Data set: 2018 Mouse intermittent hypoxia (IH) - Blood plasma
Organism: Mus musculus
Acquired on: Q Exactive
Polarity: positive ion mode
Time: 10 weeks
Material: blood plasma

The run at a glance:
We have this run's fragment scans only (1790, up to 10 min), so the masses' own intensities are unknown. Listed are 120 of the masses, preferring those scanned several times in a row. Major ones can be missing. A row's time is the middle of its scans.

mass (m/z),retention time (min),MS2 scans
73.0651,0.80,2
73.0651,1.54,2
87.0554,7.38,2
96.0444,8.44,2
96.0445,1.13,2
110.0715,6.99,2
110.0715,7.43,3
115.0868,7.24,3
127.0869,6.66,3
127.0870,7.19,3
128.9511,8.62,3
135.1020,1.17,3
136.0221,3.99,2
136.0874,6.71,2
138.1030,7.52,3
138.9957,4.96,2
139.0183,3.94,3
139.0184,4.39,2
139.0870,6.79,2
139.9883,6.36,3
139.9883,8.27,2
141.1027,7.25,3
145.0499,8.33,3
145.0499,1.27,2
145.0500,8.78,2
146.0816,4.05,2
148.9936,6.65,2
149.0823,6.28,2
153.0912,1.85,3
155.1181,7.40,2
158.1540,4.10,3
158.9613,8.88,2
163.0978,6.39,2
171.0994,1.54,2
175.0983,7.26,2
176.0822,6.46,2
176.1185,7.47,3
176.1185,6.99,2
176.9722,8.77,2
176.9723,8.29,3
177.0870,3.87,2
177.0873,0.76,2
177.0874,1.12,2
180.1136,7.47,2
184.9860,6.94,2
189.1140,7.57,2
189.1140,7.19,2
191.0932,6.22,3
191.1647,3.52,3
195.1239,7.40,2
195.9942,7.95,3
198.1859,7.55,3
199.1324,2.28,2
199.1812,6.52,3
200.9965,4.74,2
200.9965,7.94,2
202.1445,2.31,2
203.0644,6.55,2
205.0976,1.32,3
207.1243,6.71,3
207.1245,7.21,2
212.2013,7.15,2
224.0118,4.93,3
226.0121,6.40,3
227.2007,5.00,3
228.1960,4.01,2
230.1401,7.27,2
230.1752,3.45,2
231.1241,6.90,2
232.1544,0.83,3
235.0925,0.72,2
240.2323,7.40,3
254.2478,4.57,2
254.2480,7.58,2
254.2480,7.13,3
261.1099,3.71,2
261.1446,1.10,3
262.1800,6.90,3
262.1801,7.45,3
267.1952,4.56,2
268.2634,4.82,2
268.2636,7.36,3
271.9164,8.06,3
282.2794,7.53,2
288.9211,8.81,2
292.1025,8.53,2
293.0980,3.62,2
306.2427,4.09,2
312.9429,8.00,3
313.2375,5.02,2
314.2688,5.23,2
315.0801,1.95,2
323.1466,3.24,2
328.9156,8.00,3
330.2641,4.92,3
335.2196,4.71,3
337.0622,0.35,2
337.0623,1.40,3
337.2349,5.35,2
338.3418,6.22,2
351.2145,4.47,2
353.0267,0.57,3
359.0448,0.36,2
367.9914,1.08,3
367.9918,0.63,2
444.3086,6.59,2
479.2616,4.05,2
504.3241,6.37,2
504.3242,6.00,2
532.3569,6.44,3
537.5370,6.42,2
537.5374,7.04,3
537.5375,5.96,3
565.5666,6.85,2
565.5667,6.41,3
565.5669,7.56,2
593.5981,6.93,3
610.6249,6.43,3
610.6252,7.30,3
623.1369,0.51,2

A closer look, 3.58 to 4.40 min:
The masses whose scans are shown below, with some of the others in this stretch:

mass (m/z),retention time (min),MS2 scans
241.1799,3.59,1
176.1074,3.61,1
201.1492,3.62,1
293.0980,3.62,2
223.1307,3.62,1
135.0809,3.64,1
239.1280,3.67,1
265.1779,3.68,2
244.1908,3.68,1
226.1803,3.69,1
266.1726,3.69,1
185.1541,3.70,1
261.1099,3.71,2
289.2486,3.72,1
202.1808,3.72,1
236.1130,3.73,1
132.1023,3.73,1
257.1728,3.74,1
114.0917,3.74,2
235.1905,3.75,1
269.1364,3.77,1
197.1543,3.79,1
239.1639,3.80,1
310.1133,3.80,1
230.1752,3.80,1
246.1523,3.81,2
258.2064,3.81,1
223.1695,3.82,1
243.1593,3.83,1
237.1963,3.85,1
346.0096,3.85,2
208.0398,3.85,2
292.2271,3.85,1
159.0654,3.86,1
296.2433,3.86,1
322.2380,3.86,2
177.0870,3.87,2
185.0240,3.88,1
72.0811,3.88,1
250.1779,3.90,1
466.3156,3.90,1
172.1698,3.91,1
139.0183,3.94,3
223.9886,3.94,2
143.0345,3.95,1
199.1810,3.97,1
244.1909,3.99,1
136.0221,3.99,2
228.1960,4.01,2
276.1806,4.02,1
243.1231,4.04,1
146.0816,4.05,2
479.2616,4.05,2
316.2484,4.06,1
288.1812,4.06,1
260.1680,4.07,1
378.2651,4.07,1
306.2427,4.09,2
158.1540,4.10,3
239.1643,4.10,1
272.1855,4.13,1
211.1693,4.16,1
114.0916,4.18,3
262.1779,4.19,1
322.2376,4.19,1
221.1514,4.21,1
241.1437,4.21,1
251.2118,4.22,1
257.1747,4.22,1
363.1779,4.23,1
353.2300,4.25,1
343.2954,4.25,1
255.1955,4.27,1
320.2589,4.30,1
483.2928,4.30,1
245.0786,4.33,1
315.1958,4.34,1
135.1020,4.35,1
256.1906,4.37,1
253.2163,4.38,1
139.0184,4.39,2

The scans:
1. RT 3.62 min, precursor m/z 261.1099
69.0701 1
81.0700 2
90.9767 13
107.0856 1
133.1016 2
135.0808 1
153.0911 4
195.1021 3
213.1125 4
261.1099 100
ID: Ion C13H18NaO4+, likely [M+Na]+ of C13H18O4; structure open. (p = 0.90) Likely class: Benzene and substituted derivatives. This ion alone may not settle the call.

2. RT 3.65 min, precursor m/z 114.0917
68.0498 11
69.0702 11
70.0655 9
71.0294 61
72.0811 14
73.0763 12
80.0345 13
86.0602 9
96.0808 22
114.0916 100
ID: Precursor loses H2O to 96.0808, C2H2O to 72.0811, CH3NO to 69.0702, C2H6O to 68.0498. Peaks explained: 96.0808 C6H10N+, 72.0811 C4H10N+, 69.0702 C5H9+. Ion C6H12NO+, likely [M+H]+ of C6H11NO; structure open. (p = 0.75)

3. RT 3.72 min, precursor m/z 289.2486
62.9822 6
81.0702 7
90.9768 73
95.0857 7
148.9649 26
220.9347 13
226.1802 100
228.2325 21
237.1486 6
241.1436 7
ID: Low-mass fragments fit 95.0857 C7H11+, 81.0702 C6H9+. Formula: undetermined. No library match.

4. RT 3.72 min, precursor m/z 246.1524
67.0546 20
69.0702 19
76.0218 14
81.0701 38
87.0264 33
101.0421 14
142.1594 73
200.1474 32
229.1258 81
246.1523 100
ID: Precursor loses NH3 to 229.1258, CH2O2 to 200.1474. Assigned product ions: 229.1258 C12H21O2S+, 200.1474 C11H22NS+, 142.1594 C9H20N+, 87.0264 C4H7S+, 81.0701 C6H9+, 67.0546 C5H7+. [M+H]+ of C12H23NO2S, probably 2-octyl-1,3-thiazolidine-4-carboxylic acid, CCCCCCCCC1NC(C(=O)O)CS1. (p = 0.70). Likely class: Carboxylic acids and derivatives.
Structure candidates for C12H23NO2S [M+H]+, most likely first:
- 2-octyl-1,3-thiazolidine-4-carboxylic acid, CCCCCCCCC1NC(C(=O)O)CS1: 70%
- not listed: 30%

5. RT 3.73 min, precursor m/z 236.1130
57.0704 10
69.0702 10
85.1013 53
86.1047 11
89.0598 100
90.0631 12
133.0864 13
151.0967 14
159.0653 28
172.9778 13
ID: Peaks explained: 159.0653 C7H11O4+, 89.0598 C4H9O2+, 85.1013 C6H13+. [M+NH4]+ of C9H14O6; best candidate, uncertain: triacetin, CC(=O)OCC(COC(C)=O)OC(C)=O. (p = 0.51).
Structure candidates for C9H14O6 [M+NH4]+, most likely first:
- triacetin, CC(=O)OCC(COC(C)=O)OC(C)=O: 51%
- 1,1-diacetyloxypropan-2-yl acetate, CC(=O)OC(C)C(OC(C)=O)OC(C)=O: 9%
- [1-acetyloxy-3-(2-oxoethoxy)propyl] acetate, CC(=O)OC(CCOCC=O)OC(C)=O: 3%
- not listed: 37%

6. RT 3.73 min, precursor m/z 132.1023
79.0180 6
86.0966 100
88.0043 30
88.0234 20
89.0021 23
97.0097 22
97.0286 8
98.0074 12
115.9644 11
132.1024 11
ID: Precursor loses CH2O2 to 86.0966. Ion C6H14NO2+, likely [M+H]+ of C6H13NO2; structure open. Much of the strong signal is not assigned to this ion.

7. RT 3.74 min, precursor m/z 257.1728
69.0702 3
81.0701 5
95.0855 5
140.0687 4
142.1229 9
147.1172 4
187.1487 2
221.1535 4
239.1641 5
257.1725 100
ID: Ion C12H26NaO4+, likely [M+Na]+ of C12H26O4; structure open. (p = 0.92) Likely class: Organooxygen compounds. This ion alone may not settle the call.

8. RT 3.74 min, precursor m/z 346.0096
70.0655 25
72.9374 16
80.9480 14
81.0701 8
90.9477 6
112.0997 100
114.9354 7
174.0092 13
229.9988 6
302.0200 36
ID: Likely iron adduct ion: FeC10H14N2O8+. This scan alone may not settle the call. (p = 0.69)

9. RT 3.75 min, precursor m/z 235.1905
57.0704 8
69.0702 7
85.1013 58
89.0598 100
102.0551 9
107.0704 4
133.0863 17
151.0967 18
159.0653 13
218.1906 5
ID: Comes out with scan 7, and together they fit one molecule, C12H26O4, as [M+Na]+ there and [M+H]+ here. So this ion is probably C12H27O4+.

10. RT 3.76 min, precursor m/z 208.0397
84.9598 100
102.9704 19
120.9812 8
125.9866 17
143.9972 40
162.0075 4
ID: Likely calcium adduct ion: CaC7H10N3O2+. (p = 0.80)

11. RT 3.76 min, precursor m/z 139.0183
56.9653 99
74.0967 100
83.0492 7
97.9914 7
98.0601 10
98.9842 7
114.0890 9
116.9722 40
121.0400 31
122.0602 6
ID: Formula: undetermined. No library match.

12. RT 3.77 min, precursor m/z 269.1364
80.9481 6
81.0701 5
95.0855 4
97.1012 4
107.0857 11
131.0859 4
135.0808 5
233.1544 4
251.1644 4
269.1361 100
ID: The ion is C12H22NaO5+. This ion alone may not settle the call. (p = 0.92)

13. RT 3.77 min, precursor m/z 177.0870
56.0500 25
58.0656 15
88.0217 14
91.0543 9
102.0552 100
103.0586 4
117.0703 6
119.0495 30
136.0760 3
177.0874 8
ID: Precursor loses C2H5NO2 to 102.0552. Assigned product ions: 102.0552 C4H8NO2+, 58.0656 C3H8N+, 56.0500 C3H6N+. [M+H]+ of C6H12N2O4; best candidate, uncertain: Ethylenediaminediacetic acid, O=C(O)CNCCNCC(=O)O. (p = 0.60). Likely class: Carboxylic acids and derivatives.
Structure candidates for C6H12N2O4 [M+H]+, most likely first:
- Ethylenediaminediacetic acid, O=C(O)CNCCNCC(=O)O: 60%
- 2-amino-3-(carboxymethylamino)butanoic acid, CC(NCC(=O)O)C(N)C(=O)O: 10%
- 2-amino-4-(2-aminoacetyl)oxybutanoic acid, NCC(=O)OCCC(N)C(=O)O: 6%
- not listed: 24%

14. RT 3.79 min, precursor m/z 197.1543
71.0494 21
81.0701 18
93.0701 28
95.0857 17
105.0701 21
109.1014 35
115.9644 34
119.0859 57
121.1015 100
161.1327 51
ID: Fragment formulas: 161.1327 C12H17+, 121.1015 C9H13+, 119.0859 C9H11+, 109.1014 C8H13+. The ion is C12H21O2+. (p = 0.92)

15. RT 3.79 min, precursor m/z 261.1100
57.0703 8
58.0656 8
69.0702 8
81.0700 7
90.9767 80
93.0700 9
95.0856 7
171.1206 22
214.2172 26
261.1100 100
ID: Best ion formula, uncertain: C13H18NaO4+. This ion alone may not settle the call. Much of the strong signal is not assigned to this ion.

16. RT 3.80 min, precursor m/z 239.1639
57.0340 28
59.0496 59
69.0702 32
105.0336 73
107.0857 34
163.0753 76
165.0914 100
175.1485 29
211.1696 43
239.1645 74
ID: Precursor loses CO to 211.1696, CH2O2 + H2O to 175.1485. Peaks explained: 211.1696 C13H23O2+, 165.0914 C10H13O2+, 107.0857 C8H11+, 105.0336 C7H5O+, 69.0702 C5H9+, 59.0496 C3H7O+. Ion C14H23O3+, likely [M+H]+ of C14H22O3; structure open. (p = 0.81)

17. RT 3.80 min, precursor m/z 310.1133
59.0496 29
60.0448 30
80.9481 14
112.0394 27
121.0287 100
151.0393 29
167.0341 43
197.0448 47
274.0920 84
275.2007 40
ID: Precursor loses 2 H2O to 274.0920. Peaks explained: 274.0920 C11H16NO7+, 197.0448 C9H9O5+, 167.0341 C8H7O4+, 151.0393 C8H7O3+, 121.0287 C7H5O2+, 60.0448 C2H6NO+. Likely N-acetylneuraminate, CC(=O)NC1C(O)CC(O)(C(=O)O)OC1C(O)C(O)CO or a close isomer (C11H19NO9, [M+H]+). (p = 0.78). Likely class: Organooxygen compounds.
Structure candidates for C11H19NO9 [M+H]+, most likely first:
- N-acetylneuraminate, CC(=O)NC1C(O)CC(O)(C(=O)O)OC1C(O)C(O)CO: 34%
- Aceneuramic acid, CC(=O)NC(C(O)CC(=O)C(=O)O)C(O)C(O)C(O)CO: 6%
- CC(=O)NC1C(O)CC(O)(C(=O)O)OC(CO)C(O)C1O: 5%
- not listed: 55%

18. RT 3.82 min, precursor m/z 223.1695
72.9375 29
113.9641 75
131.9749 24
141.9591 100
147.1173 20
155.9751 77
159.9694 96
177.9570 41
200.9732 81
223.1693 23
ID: Best ion formula, uncertain: C14H23O2+. Much of the strong signal is not assigned to this ion.

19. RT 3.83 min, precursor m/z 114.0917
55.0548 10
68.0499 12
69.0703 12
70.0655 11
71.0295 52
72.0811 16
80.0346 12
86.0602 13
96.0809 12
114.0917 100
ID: Precursor loses H2O to 96.0809, C2H4 to 86.0602, C2H2O to 72.0811, C2H6O to 68.0499. Peaks explained: 96.0809 C6H10N+, 86.0602 C4H8NO+, 72.0811 C4H10N+, 68.0499 C4H6N+. Ion C6H12NO+, likely [M+H]+ of C6H11NO; structure open. (p = 0.75)

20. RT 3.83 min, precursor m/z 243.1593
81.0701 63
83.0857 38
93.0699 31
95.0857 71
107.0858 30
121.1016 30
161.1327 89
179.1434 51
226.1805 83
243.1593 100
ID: Precursor loses CH2O2 + H2O to 179.1434. Assigned product ions: 179.1434 C12H19O+, 161.1327 C12H17+, 95.0857 C7H11+, 81.0701 C6H9+. Likely the lipid FA 13:2;O2 (C13H22O4, [M+H]+). (p = 0.75)

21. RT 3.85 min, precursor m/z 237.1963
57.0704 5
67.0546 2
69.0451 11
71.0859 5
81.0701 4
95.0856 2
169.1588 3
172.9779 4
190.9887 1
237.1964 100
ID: Fragment formulas: 81.0701 C6H9+, 71.0859 C5H11+, 69.0451 C3H5N2+, 57.0704 C4H9+. Ion C14H25N2O+, likely [M+H]+ of C14H24N2O; structure open. (p = 0.89). Likely class: Azoles.
Structure candidates for C14H24N2O [M+H]+, most likely first:
- CCCCCCCCC(=O)CCn1ccnc1 (in silico): 22%
- not listed: 78%

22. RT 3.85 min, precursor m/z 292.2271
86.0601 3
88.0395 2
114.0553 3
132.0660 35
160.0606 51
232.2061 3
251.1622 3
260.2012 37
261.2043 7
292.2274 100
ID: Precursor loses CH4O to 260.2012. Low-mass fragments fit 114.0553 C5H8NO2+, 86.0601 C4H8NO+. Formula: undetermined. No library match.

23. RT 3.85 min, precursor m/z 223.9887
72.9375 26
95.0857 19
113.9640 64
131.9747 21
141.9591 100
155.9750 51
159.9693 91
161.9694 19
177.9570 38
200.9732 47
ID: Likely inorganic or metal-containing ion. (p = 0.80)

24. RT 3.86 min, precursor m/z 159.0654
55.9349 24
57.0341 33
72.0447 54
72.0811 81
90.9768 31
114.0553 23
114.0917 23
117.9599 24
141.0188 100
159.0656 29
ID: The ion is C7H11O4+. Possibly formed in the source. Much of the strong signal is not assigned to this ion.

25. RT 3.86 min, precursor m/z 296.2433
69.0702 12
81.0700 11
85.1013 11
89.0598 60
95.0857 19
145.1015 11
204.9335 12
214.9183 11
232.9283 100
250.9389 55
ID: The ion is C14H34NO5+. This scan alone may not settle the call. Much of the strong signal is not assigned to this ion.

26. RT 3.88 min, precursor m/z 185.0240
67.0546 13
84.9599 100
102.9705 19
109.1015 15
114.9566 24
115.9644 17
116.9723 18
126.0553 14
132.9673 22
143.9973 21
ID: Likely inorganic or metal-containing ion. (p = 0.80)

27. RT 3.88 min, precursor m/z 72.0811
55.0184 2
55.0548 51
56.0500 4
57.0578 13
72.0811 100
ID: Precursor loses NH3 to 55.0548. Assigned product ions: 56.0500 C3H6N+, 55.0548 C4H7+. Best ion formula, uncertain: C4H10N+. (p = 0.87)

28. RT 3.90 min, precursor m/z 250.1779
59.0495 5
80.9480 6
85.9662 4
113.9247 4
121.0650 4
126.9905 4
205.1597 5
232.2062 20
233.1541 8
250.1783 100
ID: The ion is C13H25NNaO2+. This ion alone may not settle the call.

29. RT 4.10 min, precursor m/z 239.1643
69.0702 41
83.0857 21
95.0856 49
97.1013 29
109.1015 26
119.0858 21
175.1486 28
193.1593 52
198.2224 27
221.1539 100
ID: Fragment formulas: 221.1539 C14H21O2+, 193.1593 C13H21O+, 95.0856 C7H11+. The ion is C14H23O3+. (p = 1.00)

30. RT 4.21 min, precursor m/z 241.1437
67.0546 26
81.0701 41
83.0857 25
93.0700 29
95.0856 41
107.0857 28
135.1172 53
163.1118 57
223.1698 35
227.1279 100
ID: Precursor loses C6H10O4 to 95.0856. Fragment formulas: 227.1279 C12H19O4+, 163.1118 C11H15O+, 135.1172 C10H15+. Ion C13H21O4+, likely [M+H]+ of C13H20O4; structure open. (p = 0.90)

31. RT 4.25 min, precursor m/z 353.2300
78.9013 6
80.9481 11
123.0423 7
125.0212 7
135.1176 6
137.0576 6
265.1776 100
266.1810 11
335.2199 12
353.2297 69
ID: Fragments: 335.2199 C18H32NaO4+, 265.1776 C14H26NaO3+. Ion C18H34NaO5+, likely [M+Na]+ of C18H34O5; structure open. (p = 0.93)

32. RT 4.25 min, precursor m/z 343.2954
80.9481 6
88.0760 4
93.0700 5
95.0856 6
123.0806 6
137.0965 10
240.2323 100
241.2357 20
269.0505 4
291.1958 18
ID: Assigned ions: 240.2323 C15H30NO+, 137.0965 C9H13O+. The ion is C19H39N2O3+. (p = 1.00) Likely class: Carboxylic acids and derivatives.

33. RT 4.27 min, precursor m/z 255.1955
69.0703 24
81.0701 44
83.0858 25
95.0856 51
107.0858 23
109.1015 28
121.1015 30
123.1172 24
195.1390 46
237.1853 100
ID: Fragments: 237.1853 C15H25O2+, 195.1390 C12H19O2+, 121.1015 C9H13+, 109.1015 C8H13+, 95.0856 C7H11+, 81.0701 C6H9+. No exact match. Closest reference: b-Caryophyllene oxide, C=C1CCC2OC2(C)CCC2C1CC2(C)C ([M+H]+ 221.1900), shifted by +34.0055 (+H2O2). Formula C15H26O3, [M+H]+. The formula is firmer than the structure.

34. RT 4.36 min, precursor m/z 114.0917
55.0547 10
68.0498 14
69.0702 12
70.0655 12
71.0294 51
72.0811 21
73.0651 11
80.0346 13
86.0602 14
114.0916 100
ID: Precursor loses C2H4 to 86.0602, C2H2O to 72.0811, CH3NO to 69.0702, C2H6O to 68.0498. Ion C6H12NO+, likely [M+H]+ of C6H11NO; structure open. (p = 0.75)

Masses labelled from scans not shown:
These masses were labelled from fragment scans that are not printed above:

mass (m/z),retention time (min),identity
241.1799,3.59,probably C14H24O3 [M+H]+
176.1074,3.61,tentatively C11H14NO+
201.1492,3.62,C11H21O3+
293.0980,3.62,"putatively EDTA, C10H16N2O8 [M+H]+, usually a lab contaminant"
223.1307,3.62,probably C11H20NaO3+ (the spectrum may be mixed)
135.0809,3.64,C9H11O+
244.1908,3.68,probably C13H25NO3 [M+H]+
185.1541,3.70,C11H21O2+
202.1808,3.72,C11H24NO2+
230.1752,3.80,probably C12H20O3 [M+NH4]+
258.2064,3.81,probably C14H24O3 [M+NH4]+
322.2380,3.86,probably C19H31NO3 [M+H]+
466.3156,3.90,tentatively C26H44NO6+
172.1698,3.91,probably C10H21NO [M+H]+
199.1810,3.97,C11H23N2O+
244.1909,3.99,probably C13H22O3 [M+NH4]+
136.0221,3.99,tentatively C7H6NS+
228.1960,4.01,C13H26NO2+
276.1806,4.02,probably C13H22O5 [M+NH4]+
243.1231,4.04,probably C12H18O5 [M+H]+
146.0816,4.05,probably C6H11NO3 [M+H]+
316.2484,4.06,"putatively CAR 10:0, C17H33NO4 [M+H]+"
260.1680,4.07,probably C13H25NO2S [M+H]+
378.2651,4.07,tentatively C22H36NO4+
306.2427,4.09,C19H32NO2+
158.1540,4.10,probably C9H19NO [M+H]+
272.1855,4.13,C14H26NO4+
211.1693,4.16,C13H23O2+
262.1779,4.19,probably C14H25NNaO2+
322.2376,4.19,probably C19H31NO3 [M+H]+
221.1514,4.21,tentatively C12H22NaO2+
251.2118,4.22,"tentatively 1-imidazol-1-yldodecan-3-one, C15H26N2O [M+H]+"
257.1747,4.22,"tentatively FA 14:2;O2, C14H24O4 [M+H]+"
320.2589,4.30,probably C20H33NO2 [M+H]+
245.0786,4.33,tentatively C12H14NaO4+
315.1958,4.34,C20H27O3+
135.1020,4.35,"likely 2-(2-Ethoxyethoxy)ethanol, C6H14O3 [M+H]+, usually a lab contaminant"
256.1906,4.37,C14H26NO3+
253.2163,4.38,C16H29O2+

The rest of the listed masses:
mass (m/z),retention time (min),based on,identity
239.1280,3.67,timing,probably [M+H]+ of the molecule that gives 261.1099 (C13H18O4)
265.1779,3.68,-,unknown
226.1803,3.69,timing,probably [M+H-H2O]+ of the molecule that gives 244.1908 (C13H25NO3)
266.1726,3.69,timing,probably [M+Na]+ of the molecule that gives 244.1908 (C13H25NO3)
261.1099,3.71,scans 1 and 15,probably C13H18O4 [M+Na]+
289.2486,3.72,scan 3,unknown
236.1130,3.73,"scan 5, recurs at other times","tentatively triacetin, C9H14O6 [M+NH4]+ (perhaps background, or a peak's tail)"
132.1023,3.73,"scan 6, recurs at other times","probably C6H13NO2 [M+H]+ (the spectrum may be mixed) (perhaps background, or a peak's tail)"
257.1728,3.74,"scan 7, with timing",probably [M+Na]+ of the molecule that gives 235.1905 (C12H26O4)
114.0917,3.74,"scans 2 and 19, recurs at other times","probably C6H11NO [M+H]+ (perhaps background, or a peak's tail)"
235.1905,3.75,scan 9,probably C12H26O4 [M+H]+
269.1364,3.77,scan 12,probably C12H22NaO5+
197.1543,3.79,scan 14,C12H21O2+
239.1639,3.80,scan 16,probably C14H22O3 [M+H]+
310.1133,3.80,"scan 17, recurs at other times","likely N-acetylneuraminate or an isomer, C11H19NO9 [M+H]+ (perhaps background, or a peak's tail)"
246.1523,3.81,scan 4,"likely 2-octyl-1,3-thiazolidine-4-carboxylic acid, C12H23NO2S [M+H]+"
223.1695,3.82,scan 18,tentatively C14H23O2+ (the spectrum may be mixed)
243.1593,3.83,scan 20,"likely FA 13:2;O2, C13H22O4 [M+H]+"
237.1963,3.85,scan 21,probably C14H24N2O [M+H]+
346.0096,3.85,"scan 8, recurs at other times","probably an iron adduct ion (perhaps background, or a peak's tail)"
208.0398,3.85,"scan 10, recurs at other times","probably a calcium adduct ion (perhaps background, or a peak's tail)"
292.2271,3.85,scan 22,unknown
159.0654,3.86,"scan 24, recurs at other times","probably C7H11O4+ (the spectrum may be mixed) (perhaps background, or a peak's tail)"
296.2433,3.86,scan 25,probably C14H34NO5+ (the spectrum may be mixed)
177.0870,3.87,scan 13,"tentatively Ethylenediaminediacetic acid, C6H12N2O4 [M+H]+"
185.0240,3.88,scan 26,probably an inorganic or metal-containing ion
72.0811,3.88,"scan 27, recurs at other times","tentatively C4H10N+ (perhaps background, or a peak's tail)"
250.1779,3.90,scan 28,probably C13H25NNaO2+
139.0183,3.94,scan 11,unknown
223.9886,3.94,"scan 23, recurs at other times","probably an inorganic or metal-containing ion (perhaps background, or a peak's tail)"
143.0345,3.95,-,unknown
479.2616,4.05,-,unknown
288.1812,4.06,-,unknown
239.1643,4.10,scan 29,C14H23O3+
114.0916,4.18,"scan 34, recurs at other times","probably C6H11NO [M+H]+ (perhaps background, or a peak's tail)"
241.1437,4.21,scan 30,probably C13H20O4 [M+H]+
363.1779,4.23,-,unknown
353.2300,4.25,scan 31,probably C18H34O5 [M+Na]+
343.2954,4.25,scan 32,C19H39N2O3+
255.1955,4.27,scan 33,probably C15H26O3 [M+H]+
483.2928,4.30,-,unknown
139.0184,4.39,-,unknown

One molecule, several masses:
- At 3.68 min, 3 masses probably come from one molecule, C13H25NO3: 244.1908 [M+H]+, 266.1726 [M+Na]+ and 226.1803 [M+H-H2O]+.
- At 3.71 min, 2 masses probably come from one molecule, C13H18O4: 261.1099 [M+Na]+ and 239.1280 [M+H]+.
- At 3.75 min, 2 masses probably come from one molecule, C12H26O4: 235.1905 [M+H]+ and 257.1728 [M+Na]+.